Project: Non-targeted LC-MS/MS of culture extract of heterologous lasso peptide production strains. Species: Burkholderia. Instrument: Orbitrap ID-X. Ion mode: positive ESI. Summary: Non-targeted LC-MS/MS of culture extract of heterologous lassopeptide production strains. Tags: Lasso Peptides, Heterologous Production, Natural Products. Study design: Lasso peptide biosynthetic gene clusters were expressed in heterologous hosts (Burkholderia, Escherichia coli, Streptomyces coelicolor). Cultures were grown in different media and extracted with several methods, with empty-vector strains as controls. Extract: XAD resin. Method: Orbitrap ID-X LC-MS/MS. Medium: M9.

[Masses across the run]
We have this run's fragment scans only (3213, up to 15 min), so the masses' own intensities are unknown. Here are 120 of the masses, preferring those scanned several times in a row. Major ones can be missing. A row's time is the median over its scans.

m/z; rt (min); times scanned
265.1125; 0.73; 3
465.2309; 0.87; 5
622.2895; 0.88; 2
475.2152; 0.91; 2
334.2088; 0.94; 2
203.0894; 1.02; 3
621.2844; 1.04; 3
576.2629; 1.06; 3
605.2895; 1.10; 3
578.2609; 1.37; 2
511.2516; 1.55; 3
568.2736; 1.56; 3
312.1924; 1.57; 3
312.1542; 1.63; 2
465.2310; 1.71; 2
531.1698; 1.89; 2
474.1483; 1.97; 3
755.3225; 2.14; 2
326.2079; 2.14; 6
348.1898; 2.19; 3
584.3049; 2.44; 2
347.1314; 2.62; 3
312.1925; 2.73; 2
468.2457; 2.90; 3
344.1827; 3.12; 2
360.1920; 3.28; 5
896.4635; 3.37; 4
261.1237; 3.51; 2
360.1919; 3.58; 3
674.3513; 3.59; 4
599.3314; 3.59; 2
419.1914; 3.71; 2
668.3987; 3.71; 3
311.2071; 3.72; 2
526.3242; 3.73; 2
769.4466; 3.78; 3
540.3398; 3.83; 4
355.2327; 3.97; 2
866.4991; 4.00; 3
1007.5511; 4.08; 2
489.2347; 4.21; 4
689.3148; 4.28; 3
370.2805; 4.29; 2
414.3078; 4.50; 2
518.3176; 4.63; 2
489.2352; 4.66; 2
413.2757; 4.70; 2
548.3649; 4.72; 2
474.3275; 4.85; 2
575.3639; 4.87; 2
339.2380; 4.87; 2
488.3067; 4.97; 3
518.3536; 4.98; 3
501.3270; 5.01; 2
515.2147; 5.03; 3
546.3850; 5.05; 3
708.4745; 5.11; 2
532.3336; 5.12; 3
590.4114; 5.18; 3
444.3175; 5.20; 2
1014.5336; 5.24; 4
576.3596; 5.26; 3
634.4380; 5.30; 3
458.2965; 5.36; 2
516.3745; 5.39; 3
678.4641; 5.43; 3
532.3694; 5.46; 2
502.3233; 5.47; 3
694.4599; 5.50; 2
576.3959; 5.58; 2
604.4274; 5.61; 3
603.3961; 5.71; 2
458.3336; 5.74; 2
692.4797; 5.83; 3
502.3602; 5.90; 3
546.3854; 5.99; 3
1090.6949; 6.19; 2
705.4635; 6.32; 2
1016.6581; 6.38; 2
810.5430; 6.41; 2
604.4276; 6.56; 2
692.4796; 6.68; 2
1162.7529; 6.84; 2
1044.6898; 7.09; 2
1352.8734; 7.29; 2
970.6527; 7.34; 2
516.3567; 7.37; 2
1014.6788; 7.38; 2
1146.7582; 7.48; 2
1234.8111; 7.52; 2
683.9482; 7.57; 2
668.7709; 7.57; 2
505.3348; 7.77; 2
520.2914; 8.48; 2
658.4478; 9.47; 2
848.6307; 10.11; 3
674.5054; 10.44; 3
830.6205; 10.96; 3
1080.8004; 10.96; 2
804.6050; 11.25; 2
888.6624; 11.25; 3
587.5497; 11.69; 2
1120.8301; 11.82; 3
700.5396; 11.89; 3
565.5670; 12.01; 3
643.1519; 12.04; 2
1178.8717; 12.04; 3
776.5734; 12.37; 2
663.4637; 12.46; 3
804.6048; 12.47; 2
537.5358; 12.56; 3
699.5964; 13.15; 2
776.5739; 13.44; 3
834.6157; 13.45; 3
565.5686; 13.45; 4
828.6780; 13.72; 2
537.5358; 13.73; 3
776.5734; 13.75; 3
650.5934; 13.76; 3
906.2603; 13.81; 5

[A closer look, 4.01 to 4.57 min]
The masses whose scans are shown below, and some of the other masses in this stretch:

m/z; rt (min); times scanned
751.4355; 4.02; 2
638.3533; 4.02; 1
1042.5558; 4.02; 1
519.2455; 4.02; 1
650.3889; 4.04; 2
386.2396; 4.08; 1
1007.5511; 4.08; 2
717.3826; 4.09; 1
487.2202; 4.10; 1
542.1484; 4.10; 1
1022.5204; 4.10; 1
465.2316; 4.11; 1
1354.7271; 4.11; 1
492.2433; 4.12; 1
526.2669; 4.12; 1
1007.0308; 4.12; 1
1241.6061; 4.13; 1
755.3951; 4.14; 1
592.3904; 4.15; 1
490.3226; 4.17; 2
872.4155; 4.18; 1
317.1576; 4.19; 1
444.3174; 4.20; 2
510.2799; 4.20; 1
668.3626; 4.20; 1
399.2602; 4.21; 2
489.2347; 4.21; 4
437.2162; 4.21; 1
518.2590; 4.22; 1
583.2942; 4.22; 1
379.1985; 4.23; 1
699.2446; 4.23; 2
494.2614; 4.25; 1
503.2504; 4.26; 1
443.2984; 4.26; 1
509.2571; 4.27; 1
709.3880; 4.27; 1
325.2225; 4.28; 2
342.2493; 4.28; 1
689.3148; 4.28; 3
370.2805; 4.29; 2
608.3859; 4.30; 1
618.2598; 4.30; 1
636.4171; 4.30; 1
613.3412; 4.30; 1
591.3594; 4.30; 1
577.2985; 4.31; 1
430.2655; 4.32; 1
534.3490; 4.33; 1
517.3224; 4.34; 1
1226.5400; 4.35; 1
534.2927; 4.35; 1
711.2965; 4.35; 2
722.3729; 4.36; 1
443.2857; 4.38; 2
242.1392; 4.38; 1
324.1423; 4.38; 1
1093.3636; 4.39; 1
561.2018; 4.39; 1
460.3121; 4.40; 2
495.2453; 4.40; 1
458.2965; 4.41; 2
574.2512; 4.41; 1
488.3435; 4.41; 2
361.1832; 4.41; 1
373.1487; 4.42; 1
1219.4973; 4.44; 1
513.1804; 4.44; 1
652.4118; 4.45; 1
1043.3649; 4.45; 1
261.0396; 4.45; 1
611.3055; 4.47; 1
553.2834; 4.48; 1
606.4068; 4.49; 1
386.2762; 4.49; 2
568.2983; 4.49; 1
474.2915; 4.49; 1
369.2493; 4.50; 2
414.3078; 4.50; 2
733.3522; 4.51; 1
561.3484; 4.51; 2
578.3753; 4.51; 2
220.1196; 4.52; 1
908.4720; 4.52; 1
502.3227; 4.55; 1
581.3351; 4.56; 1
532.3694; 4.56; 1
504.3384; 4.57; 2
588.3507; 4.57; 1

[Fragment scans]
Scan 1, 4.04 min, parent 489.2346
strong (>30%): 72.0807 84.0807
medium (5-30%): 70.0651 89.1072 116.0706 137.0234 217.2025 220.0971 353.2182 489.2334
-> Likely Cepaciachelin, NCCCCNC(=O)C(CCCCNC(=O)c1cccc(O)c1O)NC(=O)c1cccc(O)c1O (C24H32N4O7, [M+H]+). Confidence 0.73. Class: Benzene and substituted derivatives.
Ranked candidates for C24H32N4O7 [M+H]+:
Cepaciachelin, NCCCCNC(=O)C(CCCCNC(=O)c1cccc(O)c1O)NC(=O)c1cccc(O)c1O: 0.73
other: 0.27
Peak formulas, by exact mass:
70.0651: C4H8N+
72.0807: C4H10N+ (*CCCCN)
84.0807: C5H10N+
89.1072: C4H13N2+ (*NCCCCN)
116.0706: C5H10NO2+
137.0234: C7H5O3+ (*C(=O)c1cccc(O)c1O)
217.2025: C10H25N4O+
220.0971: C12H14NO3+
353.2182: C17H29N4O4+
489.2334: precursor

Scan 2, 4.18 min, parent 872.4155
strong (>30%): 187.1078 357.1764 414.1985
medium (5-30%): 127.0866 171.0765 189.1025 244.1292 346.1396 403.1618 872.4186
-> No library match. Formula: undetermined. Small ions: 171.0765 C7H11N2O3+, 127.0866 C6H11N2O+.

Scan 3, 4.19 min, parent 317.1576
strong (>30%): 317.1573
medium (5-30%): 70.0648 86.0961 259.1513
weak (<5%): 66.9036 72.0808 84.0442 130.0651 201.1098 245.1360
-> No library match. Formula: undetermined. Small ions: 130.0651 C9H8N+, 86.0961 C5H12N+, 84.0442 C4H6NO+, 72.0808 C4H10N+, 70.0648 C4H8N+.

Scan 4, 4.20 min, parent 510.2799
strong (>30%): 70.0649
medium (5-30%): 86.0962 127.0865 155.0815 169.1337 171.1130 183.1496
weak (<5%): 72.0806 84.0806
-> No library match. Formula: undetermined. Small ions: 171.1130 C8H15N2O2+, 169.1337 C9H17N2O+, 155.0815 C7H11N2O2+, 127.0865 C6H11N2O+, 86.0962 C5H12N+, 70.0649 C4H8N+.

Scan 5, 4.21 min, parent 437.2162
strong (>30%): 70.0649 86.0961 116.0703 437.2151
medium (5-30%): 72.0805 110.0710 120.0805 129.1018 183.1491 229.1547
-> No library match. Formula: undetermined. Small ions: 129.1018 C6H13N2O+, 120.0805 C8H10N+, 116.0703 C5H10NO2+, 110.0710 C5H8N3+, 86.0961 C5H12N+, 72.0805 C4H10N+, 70.0649 C4H8N+.

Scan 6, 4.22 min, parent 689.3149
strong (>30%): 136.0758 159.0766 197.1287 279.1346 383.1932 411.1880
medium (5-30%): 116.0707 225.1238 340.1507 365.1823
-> Likely formula C32H44N6O11 ([M+H]+, ion C32H45N6O11+). Confidence 0.97. Class: Polypeptides.
Peak formulas, by exact mass:
116.0707: C5H10NO2+
136.0758: C8H10NO+
159.0766: C6H11N2O3+
197.1287: C10H17N2O2+
225.1238: C11H17N2O3+
340.1507: C15H22N3O6+
365.1823: C17H25N4O5+
383.1932: C17H27N4O6+
411.1880: C18H27N4O7+

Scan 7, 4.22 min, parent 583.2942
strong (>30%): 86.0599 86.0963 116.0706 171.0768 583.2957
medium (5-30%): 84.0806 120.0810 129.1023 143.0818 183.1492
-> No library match. Candidate ion formulas, none certain: C22H43N6O12+, score 0.24. Small ions: 171.0768 C7H11N2O3+, 143.0818 C6H11N2O2+, 129.1023 C6H13N2O+, 120.0810 C8H10N+, 116.0706 C5H10NO2+, 86.0963 C5H12N+, 86.0599 C4H8NO+, 84.0806 C5H10N+.

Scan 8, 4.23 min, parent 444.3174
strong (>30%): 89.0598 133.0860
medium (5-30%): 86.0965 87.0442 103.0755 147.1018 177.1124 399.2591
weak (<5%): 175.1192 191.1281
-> Likely formula C20H42O9 ([M+NH4]+, ion C20H46NO9+). Confidence 0.96. Class: Organooxygen compounds.
Ranked candidates for C20H42O9 [M+NH4]+:
CC(O)COC(C)COC(C)COC(C)COCCOCCOCCOCCO (in silico): 0.12
CC(CO)OCC(C)OCC(C)OCC(C)OCCOCCOCCOCCO (in silico): 0.09
other: 0.79
Peak formulas, by exact mass:
87.0442: C4H7O2+
89.0598: C4H9O2+
103.0755: C5H11O2+
147.1018: C7H15O3+
399.2591: C18H39O9+

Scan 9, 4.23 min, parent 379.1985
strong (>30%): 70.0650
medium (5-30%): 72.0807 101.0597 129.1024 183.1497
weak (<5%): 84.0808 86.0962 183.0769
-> Best ion formula, uncertain: C18H27N4O5+. This ion alone may not settle the call. Confidence 0.58.
Peak formulas, by exact mass:
70.0650: C4H8N+
72.0807: C4H10N+
86.0962: C5H12N+
101.0597: C5H9O2+
129.1024: C6H13N2O+
183.0769: C8H11N2O3+
183.1497: C10H19N2O+

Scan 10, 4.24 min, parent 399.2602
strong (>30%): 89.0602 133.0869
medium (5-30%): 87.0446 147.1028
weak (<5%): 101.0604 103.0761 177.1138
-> Likely formula C18H38O9 ([M+H]+, ion C18H39O9+). Confidence 0.99. Class: Organooxygen compounds.
Peak formulas, by exact mass:
87.0446: C4H7O2+
89.0602: C4H9O2+
101.0604: C5H9O2+
103.0761: C5H11O2+

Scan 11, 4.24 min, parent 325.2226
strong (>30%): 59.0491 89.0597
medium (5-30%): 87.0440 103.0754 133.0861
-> Likely formula C15H32O7 ([M+H]+, ion C15H33O7+). Confidence 0.98. Class: Organooxygen compounds.
Ranked candidates for C15H32O7 [M+H]+:
OCCCOCCCOCCCOCCOCCOCCO (in silico): 0.06
CCOCCOCCOCCOCCOCCOCCOC: 0.05
COCCOCCCOCCOCCOCCOCCOC (in silico): 0.03
other: 0.86
Peak formulas, by exact mass:
59.0491: C3H7O+
87.0440: C4H7O2+
89.0597: C4H9O2+
103.0754: C5H11O2+

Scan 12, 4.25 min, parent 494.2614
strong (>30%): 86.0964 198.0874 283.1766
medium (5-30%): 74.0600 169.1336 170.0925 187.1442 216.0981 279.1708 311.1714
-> Best ion formula, uncertain: C23H36N5O7+. This ion alone may not settle the call. Confidence 0.67.
Peak formulas, by exact mass:
74.0600: C3H8NO+
86.0964: C5H12N+
169.1336: C9H17N2O+
170.0925: C7H12N3O2+
187.1442: C9H19N2O2+
198.0874: C8H12N3O3+
216.0981: C8H14N3O4+
279.1708: C15H23N2O3+
283.1766: C13H23N4O3+
311.1714: C14H23N4O4+

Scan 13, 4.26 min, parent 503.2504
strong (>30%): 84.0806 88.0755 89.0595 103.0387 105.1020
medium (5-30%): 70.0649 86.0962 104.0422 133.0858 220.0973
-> Likely formula C25H34N4O7 ([M+H]+, ion C25H35N4O7+). Confidence 0.92. Class: Benzene and substituted derivatives. A better scan would help confirm this.
Ranked candidates for C25H34N4O7 [M+H]+:
NCCCCCNC(=O)C(CCCCNC(=O)c1cccc(O)c1O)NC(=O)c1cccc(O)c1O (in silico): 0.11
CNCCCCNC(=O)C(CCCCNC(=O)c1cccc(O)c1O)NC(=O)c1cccc(O)c1O (in silico): 0.07
other: 0.82
Peak formulas, by exact mass:
70.0649: C4H8N+
84.0806: C5H10N+
86.0962: C5H12N+
88.0755: C4H10NO+
103.0387: C4H7O3+
105.1020: C4H13N2O+
220.0973: C12H14NO3+

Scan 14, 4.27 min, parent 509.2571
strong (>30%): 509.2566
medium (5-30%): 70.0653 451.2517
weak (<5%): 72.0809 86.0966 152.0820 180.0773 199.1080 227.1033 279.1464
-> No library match. Candidate ion formulas, none certain: C19H37N6O10+, score 0.19. Small ions: 152.0820 C7H10N3O+, 86.0966 C5H12N+, 72.0809 C4H10N+, 70.0653 C4H8N+.

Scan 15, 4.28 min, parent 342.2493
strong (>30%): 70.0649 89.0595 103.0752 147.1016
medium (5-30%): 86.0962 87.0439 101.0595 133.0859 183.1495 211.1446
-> Appears at about the same time as scan 11, and the two masses fit one molecule, C15H32O7, as [M+H]+ there and [M+NH4]+ here. So this ion is probably C15H36NO7+.
Peak formulas, by exact mass:
87.0439: C4H7O2+
89.0595: C4H9O2+
101.0595: C5H9O2+
103.0752: C5H11O2+
147.1016: C7H15O3+

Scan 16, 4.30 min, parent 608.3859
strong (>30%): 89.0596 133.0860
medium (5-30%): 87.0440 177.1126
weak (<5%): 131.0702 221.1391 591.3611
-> Level 3: C26H54O14 | [M+NH4]+ | HO-PEG13-OH or isomer | OCCOCCOCCOCCOCCOCCOCCOCCOCCOCCOCCOCCOCCO.
Peak formulas, by exact mass:
87.0440: C4H7O2+
89.0596: C4H9O2+
221.1391: C10H21O5+

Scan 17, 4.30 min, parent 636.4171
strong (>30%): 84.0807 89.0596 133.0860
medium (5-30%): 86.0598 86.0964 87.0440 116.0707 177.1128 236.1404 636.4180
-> Best ion formula, uncertain: C28H62NO14+. Confidence 0.60.
Peak formulas, by exact mass:
87.0440: C4H7O2+
89.0596: C4H9O2+
236.1404: C14H20O3+•
636.4180: precursor

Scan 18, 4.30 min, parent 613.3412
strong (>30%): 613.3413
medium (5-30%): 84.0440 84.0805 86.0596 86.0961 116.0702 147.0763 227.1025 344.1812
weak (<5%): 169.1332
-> Elutes with scan 16, and the two masses fit one molecule, C26H54O14, as [M+NH4]+ there and [M+Na]+ here. From this scan alone: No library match. Formula: undetermined. Small ions: 169.1332 C9H17N2O+, 147.0763 C5H11N2O3+, 116.0702 C5H10NO2+, 86.0961 C5H12N+, 86.0596 C4H8NO+, 84.0805 C5H10N+, 84.0440 C4H6NO+.

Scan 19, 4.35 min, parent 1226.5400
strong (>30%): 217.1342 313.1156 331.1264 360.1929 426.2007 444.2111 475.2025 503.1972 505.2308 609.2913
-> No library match. Formula: undetermined.

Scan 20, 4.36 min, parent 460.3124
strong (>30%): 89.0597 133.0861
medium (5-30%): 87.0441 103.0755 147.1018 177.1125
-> Likely formula C20H42O10 ([M+NH4]+, ion C20H46NO10+). Confidence 0.99. Class: Organooxygen compounds.
Ranked candidates for C20H42O10 [M+NH4]+:
CC(O)COC(C)COCCOCCOCCOCCOCCOCCOCCO (in silico): 0.09
CC(CO)OCC(C)OCCOCCOCCOCCOCCOCCOCCO (in silico): 0.06
other: 0.85
Peak formulas, by exact mass:
87.0441: C4H7O2+
89.0597: C4H9O2+
103.0755: C5H11O2+
147.1018: C7H15O3+

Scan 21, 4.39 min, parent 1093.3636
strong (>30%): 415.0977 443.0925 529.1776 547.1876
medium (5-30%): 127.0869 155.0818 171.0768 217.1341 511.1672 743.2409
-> Possibly a dimer of the ion at 547.1876. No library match. Formula: undetermined. Small ions: 171.0768 C7H11N2O3+, 155.0818 C7H11N2O2+, 127.0869 C6H11N2O+.

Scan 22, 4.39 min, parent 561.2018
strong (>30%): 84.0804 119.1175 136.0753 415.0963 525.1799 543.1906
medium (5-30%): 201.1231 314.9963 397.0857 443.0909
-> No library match. Candidate ion formulas, none certain: C24H27F2N8O6+, score 0.47; C27H26FN8O5+, score 0.47. Losses from the precursor: H2O to 543.1906, 2 H2O to 525.1799. Small ions: 136.0753 C8H10NO+, 119.1175 C5H15N2O+, 84.0804 C5H10N+.

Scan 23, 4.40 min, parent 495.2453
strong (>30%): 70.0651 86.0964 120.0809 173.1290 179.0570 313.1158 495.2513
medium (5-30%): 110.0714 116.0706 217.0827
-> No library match. Formula: undetermined. Small ions: 173.1290 C8H17N2O2+, 120.0809 C8H10N+, 116.0706 C5H10NO2+, 110.0714 C5H8N3+, 86.0964 C5H12N+, 70.0651 C4H8N+.

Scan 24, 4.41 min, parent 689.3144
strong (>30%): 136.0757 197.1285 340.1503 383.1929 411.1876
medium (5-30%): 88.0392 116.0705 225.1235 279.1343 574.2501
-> Likely formula C32H44N6O11 ([M+H]+, ion C32H45N6O11+). Confidence 0.98. Class: Polypeptides.
Peak formulas, by exact mass:
88.0392: C3H6NO2+
116.0705: C5H10NO2+
136.0757: C8H10NO+
197.1285: C10H17N2O2+
225.1235: C11H17N2O3+
279.1343: C14H19N2O4+
340.1503: C15H22N3O6+
383.1929: C17H27N4O6+
574.2501: C27H36N5O9+

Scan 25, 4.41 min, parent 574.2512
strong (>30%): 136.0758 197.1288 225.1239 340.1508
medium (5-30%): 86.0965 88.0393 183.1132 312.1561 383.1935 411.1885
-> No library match. Formula: undetermined. Small ions: 136.0758 C8H10NO+, 88.0393 C3H6NO2+, 86.0965 C5H12N+.

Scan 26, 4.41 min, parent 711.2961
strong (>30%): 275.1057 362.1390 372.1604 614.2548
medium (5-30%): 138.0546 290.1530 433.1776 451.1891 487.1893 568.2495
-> Elutes with scan 6, and the two masses fit one molecule, C32H44N6O11, as [M+H]+ there and [M+Na]+ here. The ion is then C32H44N6NaO11+.
Peak formulas, by exact mass:
138.0546: C7H8NO2+
275.1057: C17H13N3O+•
290.1530: C18H18N4+•
614.2548: C28H39N4NaO10+•

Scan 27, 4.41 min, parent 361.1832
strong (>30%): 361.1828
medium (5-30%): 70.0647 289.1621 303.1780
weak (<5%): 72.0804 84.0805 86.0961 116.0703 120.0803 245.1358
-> Best ion formula, uncertain: C13H25N6O6+. The call may need more than this one scan. Confidence 0.70.
Ranked candidates for C13H24N6O6 [M+H]+:
Arg-Gly-Glu, NC(N)=NCCCC(N)C(=O)NCC(=O)NC(CCC(=O)O)C(=O)O: 0.31
other: 0.69
Peak formulas, by exact mass:
70.0647: C4H8N+
86.0961: C5H12N+
116.0703: C5H10NO2+
120.0803: C8H10N+
245.1358: C8H17N6O3+
289.1621: C10H21N6O4+
303.1780: C11H23N6O4+
361.1828: precursor

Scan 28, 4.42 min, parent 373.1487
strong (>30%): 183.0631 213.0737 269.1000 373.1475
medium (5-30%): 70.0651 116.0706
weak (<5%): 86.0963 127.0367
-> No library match. Formula: undetermined. Small ions: 116.0706 C5H10NO2+, 70.0651 C4H8N+.

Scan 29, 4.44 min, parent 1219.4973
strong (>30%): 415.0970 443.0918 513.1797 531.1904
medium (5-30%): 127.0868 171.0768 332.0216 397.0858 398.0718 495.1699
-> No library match. Formula: undetermined. Small ions: 171.0768 C7H11N2O3+, 127.0868 C6H11N2O+.

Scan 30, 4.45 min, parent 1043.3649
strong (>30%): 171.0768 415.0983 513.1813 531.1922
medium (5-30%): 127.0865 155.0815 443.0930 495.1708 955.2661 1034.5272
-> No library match. Formula: undetermined. Small ions: 171.0768 C7H11N2O3+, 155.0815 C7H11N2O2+, 127.0865 C6H11N2O+.

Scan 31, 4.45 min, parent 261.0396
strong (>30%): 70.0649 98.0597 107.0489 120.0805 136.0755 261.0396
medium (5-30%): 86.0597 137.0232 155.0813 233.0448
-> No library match. Formula: undetermined. Losses from the precursor: CO to 233.0448. Small ions: 107.0489 C7H7O+, 98.0597 C5H8NO+, 86.0597 C4H8NO+, 70.0649 C4H8N+.

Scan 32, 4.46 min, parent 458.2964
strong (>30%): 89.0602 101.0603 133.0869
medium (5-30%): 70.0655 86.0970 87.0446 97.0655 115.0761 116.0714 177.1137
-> Likely formula C20H40O10 ([M+NH4]+, ion C20H44NO10+). Confidence 0.92.
Peak formulas, by exact mass:
87.0446: C4H7O2+
89.0602: C4H9O2+
97.0655: C6H9O+
101.0603: C5H9O2+
115.0761: C6H11O2+

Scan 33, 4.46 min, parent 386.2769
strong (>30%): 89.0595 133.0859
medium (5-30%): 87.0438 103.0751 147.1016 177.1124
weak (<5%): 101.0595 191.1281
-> Likely formula C17H36O8 ([M+NH4]+, ion C17H40NO8+). Confidence 0.96. Class: Organooxygen compounds.
Peak formulas, by exact mass:
87.0438: C4H7O2+
89.0595: C4H9O2+
103.0751: C5H11O2+
147.1016: C7H15O3+
191.1281: C9H19O4+

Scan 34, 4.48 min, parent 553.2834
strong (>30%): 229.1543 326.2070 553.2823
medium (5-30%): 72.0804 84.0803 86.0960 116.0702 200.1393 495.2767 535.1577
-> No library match. Formula: undetermined. Small ions: 116.0702 C5H10NO2+, 86.0960 C5H12N+, 84.0803 C5H10N+, 72.0804 C4H10N+.

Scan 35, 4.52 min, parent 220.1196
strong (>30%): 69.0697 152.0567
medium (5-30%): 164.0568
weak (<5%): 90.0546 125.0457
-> Ion formula C10H14N5O+; adduct and structure open. Confidence 1.00.
Peak formulas, by exact mass:
69.0697: C5H9+
152.0567: C5H6N5O+
164.0568: C6H6N5O+

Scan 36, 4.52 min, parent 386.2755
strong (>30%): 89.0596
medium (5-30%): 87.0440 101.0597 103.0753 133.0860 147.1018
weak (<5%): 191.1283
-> Likely formula C17H36O8 ([M+NH4]+, ion C17H40NO8+). Confidence 0.97. Class: Organooxygen compounds.
Peak formulas, by exact mass:
87.0440: C4H7O2+
89.0596: C4H9O2+
101.0597: C5H9O2+
103.0753: C5H11O2+
147.1018: C7H15O3+

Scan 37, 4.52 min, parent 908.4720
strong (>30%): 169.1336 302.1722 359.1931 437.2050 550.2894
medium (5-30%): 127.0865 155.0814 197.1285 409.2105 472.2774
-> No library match. Formula: undetermined. Small ions: 169.1336 C9H17N2O+, 155.0814 C7H11N2O2+, 127.0865 C6H11N2O+.

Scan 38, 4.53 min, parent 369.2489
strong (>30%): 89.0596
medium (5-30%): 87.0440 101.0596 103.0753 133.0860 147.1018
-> Comes out with scan 33, and together they fit one molecule, C17H36O8, as [M+NH4]+ there and [M+H]+ here. The ion is then C17H37O8+.
Peak formulas, by exact mass:
87.0440: C4H7O2+
89.0596: C4H9O2+
101.0596: C5H9O2+
103.0753: C5H11O2+
147.1018: C7H15O3+

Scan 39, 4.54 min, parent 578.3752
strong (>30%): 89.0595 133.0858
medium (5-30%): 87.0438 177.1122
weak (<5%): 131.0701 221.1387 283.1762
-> Likely formula C25H52O13 ([M+NH4]+, ion C25H56NO13+). Confidence 1.00. Class: Organooxygen compounds.
Peak formulas, by exact mass:
87.0438: C4H7O2+
89.0595: C4H9O2+
131.0701: C6H11O3+

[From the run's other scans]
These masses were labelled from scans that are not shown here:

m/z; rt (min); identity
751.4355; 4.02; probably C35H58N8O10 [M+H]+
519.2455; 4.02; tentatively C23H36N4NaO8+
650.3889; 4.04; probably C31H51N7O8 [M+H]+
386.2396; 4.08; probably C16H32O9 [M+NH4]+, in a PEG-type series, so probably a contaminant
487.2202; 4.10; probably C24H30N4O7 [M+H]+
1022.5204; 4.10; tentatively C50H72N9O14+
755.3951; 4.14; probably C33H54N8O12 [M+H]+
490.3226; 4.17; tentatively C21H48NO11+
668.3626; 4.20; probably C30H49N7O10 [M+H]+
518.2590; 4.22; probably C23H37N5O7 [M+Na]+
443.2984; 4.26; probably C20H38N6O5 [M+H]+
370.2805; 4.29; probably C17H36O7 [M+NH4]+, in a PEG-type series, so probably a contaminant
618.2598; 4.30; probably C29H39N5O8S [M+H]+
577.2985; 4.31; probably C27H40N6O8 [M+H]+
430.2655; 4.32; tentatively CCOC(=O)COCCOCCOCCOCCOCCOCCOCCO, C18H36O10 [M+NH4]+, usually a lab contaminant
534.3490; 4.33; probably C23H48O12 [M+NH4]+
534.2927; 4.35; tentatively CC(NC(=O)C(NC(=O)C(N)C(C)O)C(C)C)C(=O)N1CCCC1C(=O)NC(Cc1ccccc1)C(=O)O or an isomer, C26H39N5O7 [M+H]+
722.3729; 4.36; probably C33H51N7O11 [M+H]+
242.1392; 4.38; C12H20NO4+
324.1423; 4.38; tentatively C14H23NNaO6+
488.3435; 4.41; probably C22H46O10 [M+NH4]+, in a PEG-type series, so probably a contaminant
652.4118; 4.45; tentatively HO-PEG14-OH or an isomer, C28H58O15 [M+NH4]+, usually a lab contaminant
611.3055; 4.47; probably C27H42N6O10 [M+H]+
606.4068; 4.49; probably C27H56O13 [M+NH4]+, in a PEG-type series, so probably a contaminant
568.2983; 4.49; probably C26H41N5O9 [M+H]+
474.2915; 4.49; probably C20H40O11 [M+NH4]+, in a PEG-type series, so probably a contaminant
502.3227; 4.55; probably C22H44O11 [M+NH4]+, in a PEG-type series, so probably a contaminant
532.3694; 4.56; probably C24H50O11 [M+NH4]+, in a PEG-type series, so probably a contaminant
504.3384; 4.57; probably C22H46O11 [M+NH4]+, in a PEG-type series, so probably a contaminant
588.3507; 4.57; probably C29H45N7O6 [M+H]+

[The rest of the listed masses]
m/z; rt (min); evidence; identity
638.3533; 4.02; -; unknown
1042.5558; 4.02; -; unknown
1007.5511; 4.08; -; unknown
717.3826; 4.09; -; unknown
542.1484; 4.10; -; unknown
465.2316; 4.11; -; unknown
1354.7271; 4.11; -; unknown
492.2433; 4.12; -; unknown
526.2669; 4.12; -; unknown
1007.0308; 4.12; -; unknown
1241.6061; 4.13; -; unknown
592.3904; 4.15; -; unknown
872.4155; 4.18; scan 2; unknown
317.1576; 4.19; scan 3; unknown
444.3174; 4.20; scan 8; probably C20H42O9 [M+NH4]+, in a PEG-type series, so probably a contaminant
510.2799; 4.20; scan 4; unknown
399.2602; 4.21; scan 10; probably C18H38O9 [M+H]+, in a PEG-type series, so probably a contaminant
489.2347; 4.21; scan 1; likely Cepaciachelin, C24H32N4O7 [M+H]+
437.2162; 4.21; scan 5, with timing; probably [M+K]+ of the molecule that gives 399.2602 (C18H38O9), in a PEG-type series, so probably a contaminant
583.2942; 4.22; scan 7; unknown
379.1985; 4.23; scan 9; tentatively C18H27N4O5+
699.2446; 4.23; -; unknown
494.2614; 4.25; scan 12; tentatively C23H36N5O7+
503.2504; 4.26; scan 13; probably C25H34N4O7 [M+H]+
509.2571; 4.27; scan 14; unknown
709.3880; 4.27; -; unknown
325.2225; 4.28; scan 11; probably C15H32O7 [M+H]+, in a PEG-type series, so probably a contaminant
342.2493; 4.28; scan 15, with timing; probably [M+NH4]+ of the molecule that gives 325.2225 (C15H32O7), in a PEG-type series, so probably a contaminant
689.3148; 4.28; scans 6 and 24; probably C32H44N6O11 [M+H]+
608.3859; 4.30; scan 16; tentatively HO-PEG13-OH or an isomer, C26H54O14 [M+NH4]+, usually a lab contaminant
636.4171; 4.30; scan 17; tentatively C28H62NO14+
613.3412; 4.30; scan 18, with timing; probably [M+Na]+ of the molecule that gives 608.3859 (tentatively HO-PEG13-OH or an isomer), usually a lab contaminant
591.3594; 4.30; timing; probably [M+H]+ of the molecule that gives 608.3859 (tentatively HO-PEG13-OH or an isomer), usually a lab contaminant
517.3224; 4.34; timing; probably [M+H]+ of the molecule that gives 534.3490 (C23H48O12)
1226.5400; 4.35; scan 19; unknown
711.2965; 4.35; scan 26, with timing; probably [M+Na]+ of the molecule that gives 689.3148 (C32H44N6O11)
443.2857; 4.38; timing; probably [M+H]+ of the molecule that gives 460.3121 (C20H42O10), in a PEG-type series, so probably a contaminant
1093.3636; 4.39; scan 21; unknown
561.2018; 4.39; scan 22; unknown
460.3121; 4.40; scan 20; probably C20H42O10 [M+NH4]+, in a PEG-type series, so probably a contaminant
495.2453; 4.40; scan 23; unknown
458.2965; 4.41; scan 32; probably C20H40O10 [M+NH4]+, in a PEG-type series, so probably a contaminant
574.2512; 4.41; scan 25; unknown
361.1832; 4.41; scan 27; tentatively C13H25N6O6+
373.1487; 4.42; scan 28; unknown
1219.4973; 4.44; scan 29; unknown
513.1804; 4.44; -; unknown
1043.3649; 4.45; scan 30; unknown
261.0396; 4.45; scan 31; unknown
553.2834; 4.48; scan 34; unknown
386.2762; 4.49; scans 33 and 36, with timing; probably [M+NH4]+ of the molecule that gives 369.2493 (C17H36O8), in a PEG-type series, so probably a contaminant
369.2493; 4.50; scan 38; probably C17H36O8 [M+H]+, in a PEG-type series, so probably a contaminant
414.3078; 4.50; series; probably a PEG-type polymer or detergent, one of a series with steps of C2H4O
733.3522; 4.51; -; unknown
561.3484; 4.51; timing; probably [M+H]+ of the molecule that gives 578.3753 (C25H52O13)
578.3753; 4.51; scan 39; probably C25H52O13 [M+NH4]+
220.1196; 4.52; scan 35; C10H14N5O+
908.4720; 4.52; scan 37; unknown
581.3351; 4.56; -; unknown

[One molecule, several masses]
- At 4.21 min, 2 masses probably come from one molecule, C18H38O9, in a PEG-type series, so probably a contaminant: 399.2602 [M+H]+ and 437.2162 [M+K]+.
- At 4.28 min, 2 masses probably come from one molecule, C15H32O7, in a PEG-type series, so probably a contaminant: 325.2225 [M+H]+ and 342.2493 [M+NH4]+.
- At 4.28 min, 2 masses probably come from one molecule, C32H44N6O11: 689.3148 [M+H]+ and 711.2965 [M+Na]+.
- At 4.30 min, 3 masses probably come from one molecule, tentatively HO-PEG13-OH or an isomer (C26H54O14), usually a lab contaminant: 608.3859 [M+NH4]+, 591.3594 [M+H]+ and 613.3412 [M+Na]+.
- At 4.33 min, 2 masses probably come from one molecule, C23H48O12: 534.3490 [M+NH4]+ and 517.3224 [M+H]+.
- At 4.40 min, 2 masses probably come from one molecule, C20H42O10, in a PEG-type series, so probably a contaminant: 460.3121 [M+NH4]+ and 443.2857 [M+H]+.
- At 4.50 min, 2 masses probably come from one molecule, C17H36O8, in a PEG-type series, so probably a contaminant: 369.2493 [M+H]+ and 386.2762 [M+NH4]+.
- At 4.51 min, 2 masses probably come from one molecule, C25H52O13: 578.3753 [M+NH4]+ and 561.3484 [M+H]+.